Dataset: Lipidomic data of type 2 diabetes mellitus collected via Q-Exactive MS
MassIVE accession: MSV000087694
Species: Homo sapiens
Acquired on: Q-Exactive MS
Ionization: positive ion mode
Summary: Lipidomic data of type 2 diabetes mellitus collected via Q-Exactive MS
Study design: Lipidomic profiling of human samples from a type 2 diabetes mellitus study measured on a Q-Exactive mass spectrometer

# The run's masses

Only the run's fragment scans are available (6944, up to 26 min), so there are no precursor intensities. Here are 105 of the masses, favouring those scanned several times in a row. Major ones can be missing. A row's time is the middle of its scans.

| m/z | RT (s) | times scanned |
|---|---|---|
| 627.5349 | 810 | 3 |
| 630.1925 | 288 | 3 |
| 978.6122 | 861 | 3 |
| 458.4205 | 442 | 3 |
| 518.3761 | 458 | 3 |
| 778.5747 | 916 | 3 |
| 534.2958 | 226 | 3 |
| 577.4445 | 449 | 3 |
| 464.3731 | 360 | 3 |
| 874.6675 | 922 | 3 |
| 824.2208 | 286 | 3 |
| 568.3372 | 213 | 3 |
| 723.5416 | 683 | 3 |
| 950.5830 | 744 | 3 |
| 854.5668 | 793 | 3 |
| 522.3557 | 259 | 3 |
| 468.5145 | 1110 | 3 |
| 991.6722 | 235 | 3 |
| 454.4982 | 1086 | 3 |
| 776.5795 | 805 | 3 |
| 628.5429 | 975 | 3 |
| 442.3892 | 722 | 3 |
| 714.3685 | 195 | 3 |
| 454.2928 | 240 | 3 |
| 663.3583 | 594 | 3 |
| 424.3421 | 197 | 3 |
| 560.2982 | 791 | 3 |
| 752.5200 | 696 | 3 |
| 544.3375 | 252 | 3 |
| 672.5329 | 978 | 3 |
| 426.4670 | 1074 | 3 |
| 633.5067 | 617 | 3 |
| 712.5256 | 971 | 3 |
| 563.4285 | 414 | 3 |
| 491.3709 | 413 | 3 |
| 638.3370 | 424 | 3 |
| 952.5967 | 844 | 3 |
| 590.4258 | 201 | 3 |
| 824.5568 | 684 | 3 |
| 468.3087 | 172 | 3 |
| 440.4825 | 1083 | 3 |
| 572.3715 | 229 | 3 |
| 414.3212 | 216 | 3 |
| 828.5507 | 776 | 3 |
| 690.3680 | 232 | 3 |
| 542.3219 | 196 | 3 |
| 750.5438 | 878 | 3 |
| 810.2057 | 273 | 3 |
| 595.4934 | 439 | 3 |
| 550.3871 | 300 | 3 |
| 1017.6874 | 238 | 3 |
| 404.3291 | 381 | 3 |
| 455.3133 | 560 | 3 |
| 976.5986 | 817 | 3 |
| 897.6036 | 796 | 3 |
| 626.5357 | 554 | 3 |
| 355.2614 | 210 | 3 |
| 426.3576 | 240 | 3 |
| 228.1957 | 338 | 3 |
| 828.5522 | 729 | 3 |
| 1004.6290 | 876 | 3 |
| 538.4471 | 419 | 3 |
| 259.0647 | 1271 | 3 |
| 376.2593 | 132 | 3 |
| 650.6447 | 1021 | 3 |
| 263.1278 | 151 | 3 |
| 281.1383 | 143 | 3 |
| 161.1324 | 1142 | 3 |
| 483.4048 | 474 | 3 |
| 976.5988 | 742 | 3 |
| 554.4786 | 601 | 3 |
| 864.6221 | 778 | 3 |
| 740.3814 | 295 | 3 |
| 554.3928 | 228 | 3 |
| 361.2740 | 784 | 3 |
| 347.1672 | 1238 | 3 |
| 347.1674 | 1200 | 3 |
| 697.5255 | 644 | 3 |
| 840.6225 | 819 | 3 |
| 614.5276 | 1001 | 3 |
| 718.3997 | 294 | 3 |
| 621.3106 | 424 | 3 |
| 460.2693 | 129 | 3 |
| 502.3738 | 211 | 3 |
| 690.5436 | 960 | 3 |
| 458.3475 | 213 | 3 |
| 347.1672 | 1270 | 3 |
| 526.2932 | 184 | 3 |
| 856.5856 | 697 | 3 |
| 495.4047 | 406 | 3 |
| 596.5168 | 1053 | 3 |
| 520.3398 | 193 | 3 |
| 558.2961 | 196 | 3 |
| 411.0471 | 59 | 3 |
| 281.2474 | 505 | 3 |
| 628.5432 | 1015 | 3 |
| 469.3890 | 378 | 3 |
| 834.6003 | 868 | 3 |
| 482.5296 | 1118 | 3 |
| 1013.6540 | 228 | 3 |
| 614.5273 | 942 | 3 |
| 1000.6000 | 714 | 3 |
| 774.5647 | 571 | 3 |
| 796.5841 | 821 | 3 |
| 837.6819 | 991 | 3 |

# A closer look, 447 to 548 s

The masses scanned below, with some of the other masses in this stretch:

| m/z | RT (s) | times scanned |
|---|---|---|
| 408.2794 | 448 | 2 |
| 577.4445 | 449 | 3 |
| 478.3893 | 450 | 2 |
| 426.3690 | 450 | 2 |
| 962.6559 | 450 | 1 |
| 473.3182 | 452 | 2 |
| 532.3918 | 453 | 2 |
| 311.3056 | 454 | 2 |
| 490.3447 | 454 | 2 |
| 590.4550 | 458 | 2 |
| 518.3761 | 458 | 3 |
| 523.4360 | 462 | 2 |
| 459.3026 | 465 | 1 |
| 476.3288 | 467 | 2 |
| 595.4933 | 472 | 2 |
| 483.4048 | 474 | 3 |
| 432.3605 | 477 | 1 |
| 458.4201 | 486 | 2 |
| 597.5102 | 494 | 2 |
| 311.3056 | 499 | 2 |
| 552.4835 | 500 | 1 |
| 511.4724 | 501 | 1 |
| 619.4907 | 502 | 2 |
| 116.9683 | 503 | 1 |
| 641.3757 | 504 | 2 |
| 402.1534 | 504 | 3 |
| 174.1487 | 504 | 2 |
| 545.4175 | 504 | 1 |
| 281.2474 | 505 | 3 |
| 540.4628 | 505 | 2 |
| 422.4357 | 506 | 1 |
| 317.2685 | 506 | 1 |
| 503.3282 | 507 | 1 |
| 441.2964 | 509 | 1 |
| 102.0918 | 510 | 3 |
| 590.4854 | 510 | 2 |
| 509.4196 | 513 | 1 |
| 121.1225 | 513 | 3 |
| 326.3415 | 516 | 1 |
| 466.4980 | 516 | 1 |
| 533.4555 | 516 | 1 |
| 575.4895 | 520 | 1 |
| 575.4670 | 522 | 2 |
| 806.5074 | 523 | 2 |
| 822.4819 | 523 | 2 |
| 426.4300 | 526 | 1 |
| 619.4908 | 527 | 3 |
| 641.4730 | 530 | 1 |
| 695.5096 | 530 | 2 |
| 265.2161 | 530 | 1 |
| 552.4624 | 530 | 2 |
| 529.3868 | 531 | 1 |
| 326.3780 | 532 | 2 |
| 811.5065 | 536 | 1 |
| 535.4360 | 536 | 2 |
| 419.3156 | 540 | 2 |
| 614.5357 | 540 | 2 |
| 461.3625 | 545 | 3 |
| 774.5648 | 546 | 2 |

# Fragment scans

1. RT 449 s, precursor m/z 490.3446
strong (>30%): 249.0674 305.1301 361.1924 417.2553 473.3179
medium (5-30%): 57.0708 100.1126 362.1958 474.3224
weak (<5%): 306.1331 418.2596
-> Best ion formula, uncertain: C29H49NO3P+. This scan alone may not settle the call.

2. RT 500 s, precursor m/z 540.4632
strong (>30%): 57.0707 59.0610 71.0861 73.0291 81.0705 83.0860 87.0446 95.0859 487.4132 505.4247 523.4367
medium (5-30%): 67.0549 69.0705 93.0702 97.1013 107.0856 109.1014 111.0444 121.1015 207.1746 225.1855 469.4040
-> Fragments with one fitting formula: 121.1015 C9H13+, 111.0444 C6H7O2+, 109.1014 C8H13+, 107.0856 C8H11+, 97.1013 C7H13+, 95.0859 C7H11+, 93.0702 C7H9+, 87.0446 C4H7O2+, 83.0860 C6H11+, 81.0705 C6H9+, 73.0291 C3H5O2+, 71.0861 C5H11+, 69.0705 C5H9+, 67.0549 C5H7+, 59.0610 C2H7N2+.

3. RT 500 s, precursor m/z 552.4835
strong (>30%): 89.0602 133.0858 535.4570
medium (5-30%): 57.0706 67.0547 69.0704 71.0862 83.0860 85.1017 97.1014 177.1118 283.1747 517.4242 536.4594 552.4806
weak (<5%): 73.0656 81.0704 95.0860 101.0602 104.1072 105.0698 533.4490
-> [M+NH4]+ of C30H62O7; a weak lead is CCCCCCCCCCCCCCCCCCOCCOCCOCCOCCOCCOCCO or something close to it. Class: Organooxygen compounds.
Annotated peaks:
- 552.4806 = C30H66NO7+ (precursor)
- 535.4570 = C30H63O7+
- 101.0602 = C5H9O2+
- 97.1014 = C7H13+
- 95.0860 = C7H11+
- 85.1017 = C6H13+
- 83.0860 = C6H11+
- 81.0704 = C6H9+
- 73.0656 = C4H9O+
- 71.0862 = C5H11+
- 69.0704 = C5H9+
- 67.0547 = C5H7+
- 57.0706 = C4H9+

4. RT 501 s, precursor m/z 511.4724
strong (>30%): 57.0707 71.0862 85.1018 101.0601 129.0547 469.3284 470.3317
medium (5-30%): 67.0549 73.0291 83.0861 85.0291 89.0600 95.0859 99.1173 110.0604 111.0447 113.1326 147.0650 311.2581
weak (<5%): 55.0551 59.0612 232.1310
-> Composition C32H63O4+; not identified further.
Annotated peaks:
- 147.0650 = C6H11O4+
- 129.0547 = C6H9O3+
- 113.1326 = C8H17+
- 111.0447 = C6H7O2+
- 101.0601 = C5H9O2+
- 99.1173 = C7H15+
- 95.0859 = C7H11+
- 85.1018 = C6H13+
- 85.0291 = C4H5O2+
- 83.0861 = C6H11+
- 73.0291 = C3H5O2+
- 71.0862 = C5H11+
- 67.0549 = C5H7+
- 57.0707 = C4H9+
- 55.0551 = C4H7+

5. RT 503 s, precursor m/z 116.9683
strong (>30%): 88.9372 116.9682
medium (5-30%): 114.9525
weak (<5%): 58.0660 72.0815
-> Reads as inorganic or metal-containing ion.

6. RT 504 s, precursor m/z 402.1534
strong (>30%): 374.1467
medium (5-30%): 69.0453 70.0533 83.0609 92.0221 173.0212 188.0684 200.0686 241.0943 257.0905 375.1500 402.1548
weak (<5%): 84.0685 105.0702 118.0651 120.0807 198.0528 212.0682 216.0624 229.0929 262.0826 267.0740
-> Fragments with one fitting formula: 83.0609 C4H7N2+, 69.0453 C3H5N2+.

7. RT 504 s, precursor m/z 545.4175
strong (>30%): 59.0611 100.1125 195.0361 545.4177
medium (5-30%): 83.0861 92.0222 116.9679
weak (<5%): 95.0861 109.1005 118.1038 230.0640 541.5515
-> Fragments with one fitting formula: 100.1125 C6H14N+, 83.0861 C6H11+.

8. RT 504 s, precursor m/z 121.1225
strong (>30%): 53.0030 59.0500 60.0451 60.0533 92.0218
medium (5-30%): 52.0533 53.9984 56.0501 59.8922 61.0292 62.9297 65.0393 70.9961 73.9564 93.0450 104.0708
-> Unassigned.

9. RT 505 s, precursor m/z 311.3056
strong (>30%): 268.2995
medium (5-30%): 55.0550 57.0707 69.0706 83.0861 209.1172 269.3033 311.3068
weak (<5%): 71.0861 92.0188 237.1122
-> Composition C19H39N2O+; not identified further.

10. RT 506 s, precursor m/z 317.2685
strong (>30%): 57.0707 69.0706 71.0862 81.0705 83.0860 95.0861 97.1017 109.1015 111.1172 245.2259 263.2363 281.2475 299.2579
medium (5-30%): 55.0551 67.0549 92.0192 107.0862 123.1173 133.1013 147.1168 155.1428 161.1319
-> Likely 9,10-Dihydroxystearic acid, CCCCCCCCC(O)C(O)CCCCCCCC(=O)O or a close isomer (C18H36O4, [M+H]+). Class: Fatty Acyls.
Annotated peaks:
- 281.2475 = C18H33O2+
- 155.1428 = C10H19O+
- 147.1168 = C11H15+
- 133.1013 = C10H13+
- 123.1173 = C9H15+
- 111.1172 = C8H15+
- 109.1015 = C8H13+
- 107.0862 = C8H11+
- 97.1017 = C7H13+
- 95.0861 = C7H11+
- 83.0860 = C6H11+
- 81.0705 = C6H9+
- 71.0862 = C5H11+
- 69.0706 = C5H9+
- 67.0549 = C5H7+
- 57.0707 = C4H9+
- 55.0551 = C4H7+

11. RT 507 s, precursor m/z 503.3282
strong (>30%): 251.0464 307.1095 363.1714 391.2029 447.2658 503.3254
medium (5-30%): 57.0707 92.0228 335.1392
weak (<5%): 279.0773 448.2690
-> Composition C30H48O4P+; not identified further.

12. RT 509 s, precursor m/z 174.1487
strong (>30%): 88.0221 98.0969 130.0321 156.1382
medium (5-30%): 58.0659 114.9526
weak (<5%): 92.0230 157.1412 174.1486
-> Composition C9H20NO2+; not identified further.
Annotated peaks:
- 174.1486 = C9H20NO2+ (precursor)
- 156.1382 = C9H18NO+
- 98.0969 = C6H12N+
- 58.0659 = C3H8N+

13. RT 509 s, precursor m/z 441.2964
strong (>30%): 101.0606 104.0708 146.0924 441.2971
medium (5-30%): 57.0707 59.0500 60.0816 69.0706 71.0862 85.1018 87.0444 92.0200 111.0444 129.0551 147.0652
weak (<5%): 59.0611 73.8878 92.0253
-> Fragments with one fitting formula: 129.0551 C6H9O3+, 111.0444 C6H7O2+, 104.0708 C4H10NO2+, 87.0444 C4H7O2+, 85.1018 C6H13+, 71.0862 C5H11+, 69.0706 C5H9+.

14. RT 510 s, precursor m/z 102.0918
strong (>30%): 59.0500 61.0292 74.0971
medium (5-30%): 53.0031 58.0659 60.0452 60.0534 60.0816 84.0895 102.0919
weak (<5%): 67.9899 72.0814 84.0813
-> Best ion formula, uncertain: C5H12NO+.
Annotated peaks:
- 102.0919 = C5H12NO+ (precursor)
- 84.0813 = C5H10N+
- 74.0971 = C4H12N+
- 72.0814 = C4H10N+
- 60.0816 = C3H10N+
- 60.0452 = C2H6NO+
- 59.0500 = C3H7O+
- 58.0659 = C3H8N+

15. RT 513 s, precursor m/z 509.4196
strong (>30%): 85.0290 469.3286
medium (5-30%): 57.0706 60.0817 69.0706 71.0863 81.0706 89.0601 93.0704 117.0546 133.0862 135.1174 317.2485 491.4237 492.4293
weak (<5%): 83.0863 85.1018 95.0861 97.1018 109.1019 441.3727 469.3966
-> Fragments with one fitting formula: 135.1174 C10H15+, 133.0862 C6H13O3+, 117.0546 C5H9O3+, 93.0704 C7H9+, 89.0601 C4H9O2+, 85.0290 C4H5O2+, 81.0706 C6H9+, 71.0863 C5H11+, 69.0706 C5H9+, 57.0706 C4H9+.

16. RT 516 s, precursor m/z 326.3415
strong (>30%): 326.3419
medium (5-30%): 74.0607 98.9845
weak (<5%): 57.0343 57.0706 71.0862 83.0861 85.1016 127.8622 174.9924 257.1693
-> C21H44NO+; most likely C21H43NO as [M+H]+. No structure assigned.
Candidates for C21H43NO [M+H]+, with the chance of each:
- N-methyl-N-octadecylacetamide, CCCCCCCCCCCCCCCCCCN(C)C(C)=O: 6%
- N-nonadecylacetamide, CCCCCCCCCCCCCCCCCCCNC(C)=O: 5%
- something else: 89%
Annotated peaks:
- 326.3419 = C21H44NO+ (precursor)
- 85.1016 = C6H13+
- 83.0861 = C6H11+
- 74.0607 = C3H8NO+
- 71.0862 = C5H11+
- 57.0706 = C4H9+
- 57.0343 = C3H5O+

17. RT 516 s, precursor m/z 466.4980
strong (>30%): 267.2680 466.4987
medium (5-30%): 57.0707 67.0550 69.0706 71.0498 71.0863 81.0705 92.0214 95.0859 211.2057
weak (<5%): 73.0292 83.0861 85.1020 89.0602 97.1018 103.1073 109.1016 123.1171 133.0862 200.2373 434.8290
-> C31H64NO+; most likely C31H64NO as [M]+. No structure assigned.
Candidates for C31H64NO [M]+, with the chance of each:
- CCCCCCCCCCCCCC(=O)CCCC[N+](C)(C)CCCCCCCCCCC (in silico): 17%
- something else: 83%
Annotated peaks:
- 466.4987 = C31H64NO+ (precursor)
- 211.2057 = C14H27O+
- 200.2373 = C13H30N+
- 123.1171 = C9H15+
- 109.1016 = C8H13+
- 97.1018 = C7H13+
- 95.0859 = C7H11+
- 85.1020 = C6H13+
- 83.0861 = C6H11+
- 81.0705 = C6H9+
- 71.0863 = C5H11+
- 71.0498 = C4H7O+
- 69.0706 = C5H9+
- 67.0550 = C5H7+
- 57.0707 = C4H9+

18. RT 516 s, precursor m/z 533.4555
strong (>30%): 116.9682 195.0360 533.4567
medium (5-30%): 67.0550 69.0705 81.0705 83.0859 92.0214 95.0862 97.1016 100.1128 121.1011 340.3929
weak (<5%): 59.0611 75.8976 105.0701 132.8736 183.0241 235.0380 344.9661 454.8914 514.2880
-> Best ion formula, uncertain: C32H62NaO4+. This ion alone may not settle the call. Some main peaks are unassigned, so the spectrum may be mixed.

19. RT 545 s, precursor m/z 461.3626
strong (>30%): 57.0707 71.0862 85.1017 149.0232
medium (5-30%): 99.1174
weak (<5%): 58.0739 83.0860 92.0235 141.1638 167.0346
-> [M+H]+ of C29H48O4; a weak lead is CC(C)CCCCCCCCOC(=O)c1ccccc1C(=O)OCCCCCCCC(C)C or something close to it.
Candidates for C29H48O4 [M+H]+, with the chance of each:
- CC(C)CCCCCCCCOC(=O)c1ccccc1C(=O)OCCCCCCCC(C)C: 16%
- 1-O-decyl 2-O-undecyl benzene-1,2-dicarboxylate, CCCCCCCCCCCOC(=O)c1ccccc1C(=O)OCCCCCCCCCC: 8%
- CC(C)CCCCCCCCCCOC(=O)c1ccccc1C(=O)OCCCCCC(C)C: 5%
- 1-O-decyl 2-O-(9-methyldecyl) benzene-1,2-dicarboxylate, CCCCCCCCCCOC(=O)c1ccccc1C(=O)OCCCCCCCCC(C)C: 4%
- 2-O-(8-methylnonyl) 1-O-undecyl benzene-1,2-dicarboxylate, CCCCCCCCCCCOC(=O)c1ccccc1C(=O)OCCCCCCCC(C)C: 3%
- something else: 64%
Annotated peaks:
- 149.0232 = C8H5O3+
- 141.1638 = C10H21+
- 99.1174 = C7H15+
- 85.1017 = C6H13+
- 71.0862 = C5H11+
- 57.0707 = C4H9+

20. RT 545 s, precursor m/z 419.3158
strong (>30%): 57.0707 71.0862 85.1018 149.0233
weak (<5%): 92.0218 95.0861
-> C26H43O4+; most likely C26H42O4 as [M+H]+. No structure assigned.
Annotated peaks:
- 149.0233 = C8H5O3+
- 85.1018 = C6H13+
- 71.0862 = C5H11+
- 57.0707 = C4H9+

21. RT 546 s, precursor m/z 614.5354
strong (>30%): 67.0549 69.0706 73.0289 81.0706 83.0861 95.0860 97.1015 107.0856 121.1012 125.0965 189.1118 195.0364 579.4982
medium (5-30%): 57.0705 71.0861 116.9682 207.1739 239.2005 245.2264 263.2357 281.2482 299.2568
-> Best ion formula, uncertain: C36H72NO6+.
Annotated peaks:
- 281.2482 = C18H33O2+
- 245.2264 = C18H29+
- 239.2005 = C15H27O2+
- 189.1118 = C9H17O4+
- 125.0965 = C8H13O+
- 121.1012 = C9H13+
- 107.0856 = C8H11+
- 97.1015 = C7H13+
- 95.0860 = C7H11+
- 83.0861 = C6H11+
- 81.0706 = C6H9+
- 73.0289 = C3H5O2+
- 71.0861 = C5H11+
- 69.0706 = C5H9+
- 67.0549 = C5H7+
- 57.0705 = C4H9+

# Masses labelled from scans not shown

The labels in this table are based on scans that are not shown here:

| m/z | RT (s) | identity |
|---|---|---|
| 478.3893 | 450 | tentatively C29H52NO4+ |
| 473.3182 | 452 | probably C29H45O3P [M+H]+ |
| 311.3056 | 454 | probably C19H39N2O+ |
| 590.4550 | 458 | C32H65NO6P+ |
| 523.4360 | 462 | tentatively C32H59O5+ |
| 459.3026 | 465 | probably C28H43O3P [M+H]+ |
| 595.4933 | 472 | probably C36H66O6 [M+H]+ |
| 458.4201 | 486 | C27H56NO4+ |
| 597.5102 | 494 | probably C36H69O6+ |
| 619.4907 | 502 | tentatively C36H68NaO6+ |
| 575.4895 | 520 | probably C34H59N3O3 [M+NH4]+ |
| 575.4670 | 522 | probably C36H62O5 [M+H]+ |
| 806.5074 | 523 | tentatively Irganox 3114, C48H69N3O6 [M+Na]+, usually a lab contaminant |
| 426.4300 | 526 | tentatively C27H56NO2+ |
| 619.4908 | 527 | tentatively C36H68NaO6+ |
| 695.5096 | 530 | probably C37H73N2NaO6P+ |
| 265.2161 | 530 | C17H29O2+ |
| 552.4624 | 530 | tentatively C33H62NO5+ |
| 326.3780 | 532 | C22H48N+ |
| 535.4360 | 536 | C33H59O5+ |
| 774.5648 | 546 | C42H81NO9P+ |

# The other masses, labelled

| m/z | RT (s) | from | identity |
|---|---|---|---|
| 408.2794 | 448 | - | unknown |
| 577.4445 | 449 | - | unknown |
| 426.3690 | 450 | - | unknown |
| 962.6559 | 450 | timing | probably [2M+NH4]+ of the molecule that gives 473.3182 (C29H45O3P) |
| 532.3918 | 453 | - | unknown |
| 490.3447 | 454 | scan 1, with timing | probably [M+NH4]+ of the molecule that gives 473.3182 (C29H45O3P) |
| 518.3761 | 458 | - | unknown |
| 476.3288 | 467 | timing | probably [M+NH4]+ of the molecule that gives 459.3026 (C28H43O3P) |
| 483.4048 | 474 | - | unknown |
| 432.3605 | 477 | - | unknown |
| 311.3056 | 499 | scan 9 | probably C19H39N2O+ |
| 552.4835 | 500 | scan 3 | tentatively CCCCCCCCCCCCCCCCCCOCCOCCOCCOCCOCCOCCO or an isomer, C30H62O7 [M+NH4]+, usually a lab contaminant |
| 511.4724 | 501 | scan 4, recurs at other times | C32H63O4+ (perhaps background, or a peak's tail) |
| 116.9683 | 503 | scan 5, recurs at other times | probably an inorganic or metal-containing ion (perhaps background, or a peak's tail) |
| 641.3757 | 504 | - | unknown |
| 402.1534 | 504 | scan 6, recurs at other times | unknown (perhaps background, or a peak's tail) |
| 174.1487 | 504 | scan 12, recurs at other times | C9H20NO2+ (perhaps background, or a peak's tail) |
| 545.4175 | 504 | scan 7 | unknown |
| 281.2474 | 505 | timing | probably [M+H-2H2O]+ of the molecule that gives 317.2685 (likely 9,10-Dihydroxystearic acid or an isomer) |
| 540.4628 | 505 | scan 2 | unknown |
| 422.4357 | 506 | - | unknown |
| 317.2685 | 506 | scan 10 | likely 9,10-Dihydroxystearic acid or an isomer, C18H36O4 [M+H]+ |
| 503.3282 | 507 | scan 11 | probably C30H48O4P+ |
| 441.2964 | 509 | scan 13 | unknown |
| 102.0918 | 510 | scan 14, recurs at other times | tentatively C5H12NO+ (perhaps background, or a peak's tail) |
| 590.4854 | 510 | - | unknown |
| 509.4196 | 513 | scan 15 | unknown |
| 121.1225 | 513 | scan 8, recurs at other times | unknown (perhaps background, or a peak's tail) |
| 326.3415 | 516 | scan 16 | probably C21H43NO [M+H]+ |
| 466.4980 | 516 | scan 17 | probably C31H64NO [M]+ |
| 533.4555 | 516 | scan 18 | tentatively C32H62NaO4+ (the spectrum may be mixed) |
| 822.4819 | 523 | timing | probably [M+K]+ of the molecule that gives 806.5074 (tentatively Irganox 3114), usually a lab contaminant |
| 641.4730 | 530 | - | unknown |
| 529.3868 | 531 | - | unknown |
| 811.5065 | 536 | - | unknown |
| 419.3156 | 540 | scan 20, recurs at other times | probably C26H42O4 [M+H]+ (perhaps background, or a peak's tail) |
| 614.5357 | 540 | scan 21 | tentatively C36H72NO6+ |
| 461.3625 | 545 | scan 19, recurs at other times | tentatively CC(C)CCCCCCCCOC(=O)c1ccccc1C(=O)OCCCCCCCC(C)C or an isomer, C29H48O4 [M+H]+, usually a lab contaminant (perhaps background, or a peak's tail) |

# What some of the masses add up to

- At 452 s, 3 masses probably come from one molecule, C29H45O3P: 473.3182 [M+H]+, 490.3447 [M+NH4]+ and 962.6559 [2M+NH4]+.
- At 465 s, 2 masses probably come from one molecule, C28H43O3P: 459.3026 [M+H]+ and 476.3288 [M+NH4]+.
- At 506 s, 2 masses probably come from one molecule, likely 9,10-Dihydroxystearic acid or an isomer (C18H36O4): 317.2685 [M+H]+ and 281.2474 [M+H-2H2O]+.
- At 523 s, 2 masses probably come from one molecule, tentatively Irganox 3114 (C48H69N3O6), usually a lab contaminant: 806.5074 [M+Na]+ and 822.4819 [M+K]+.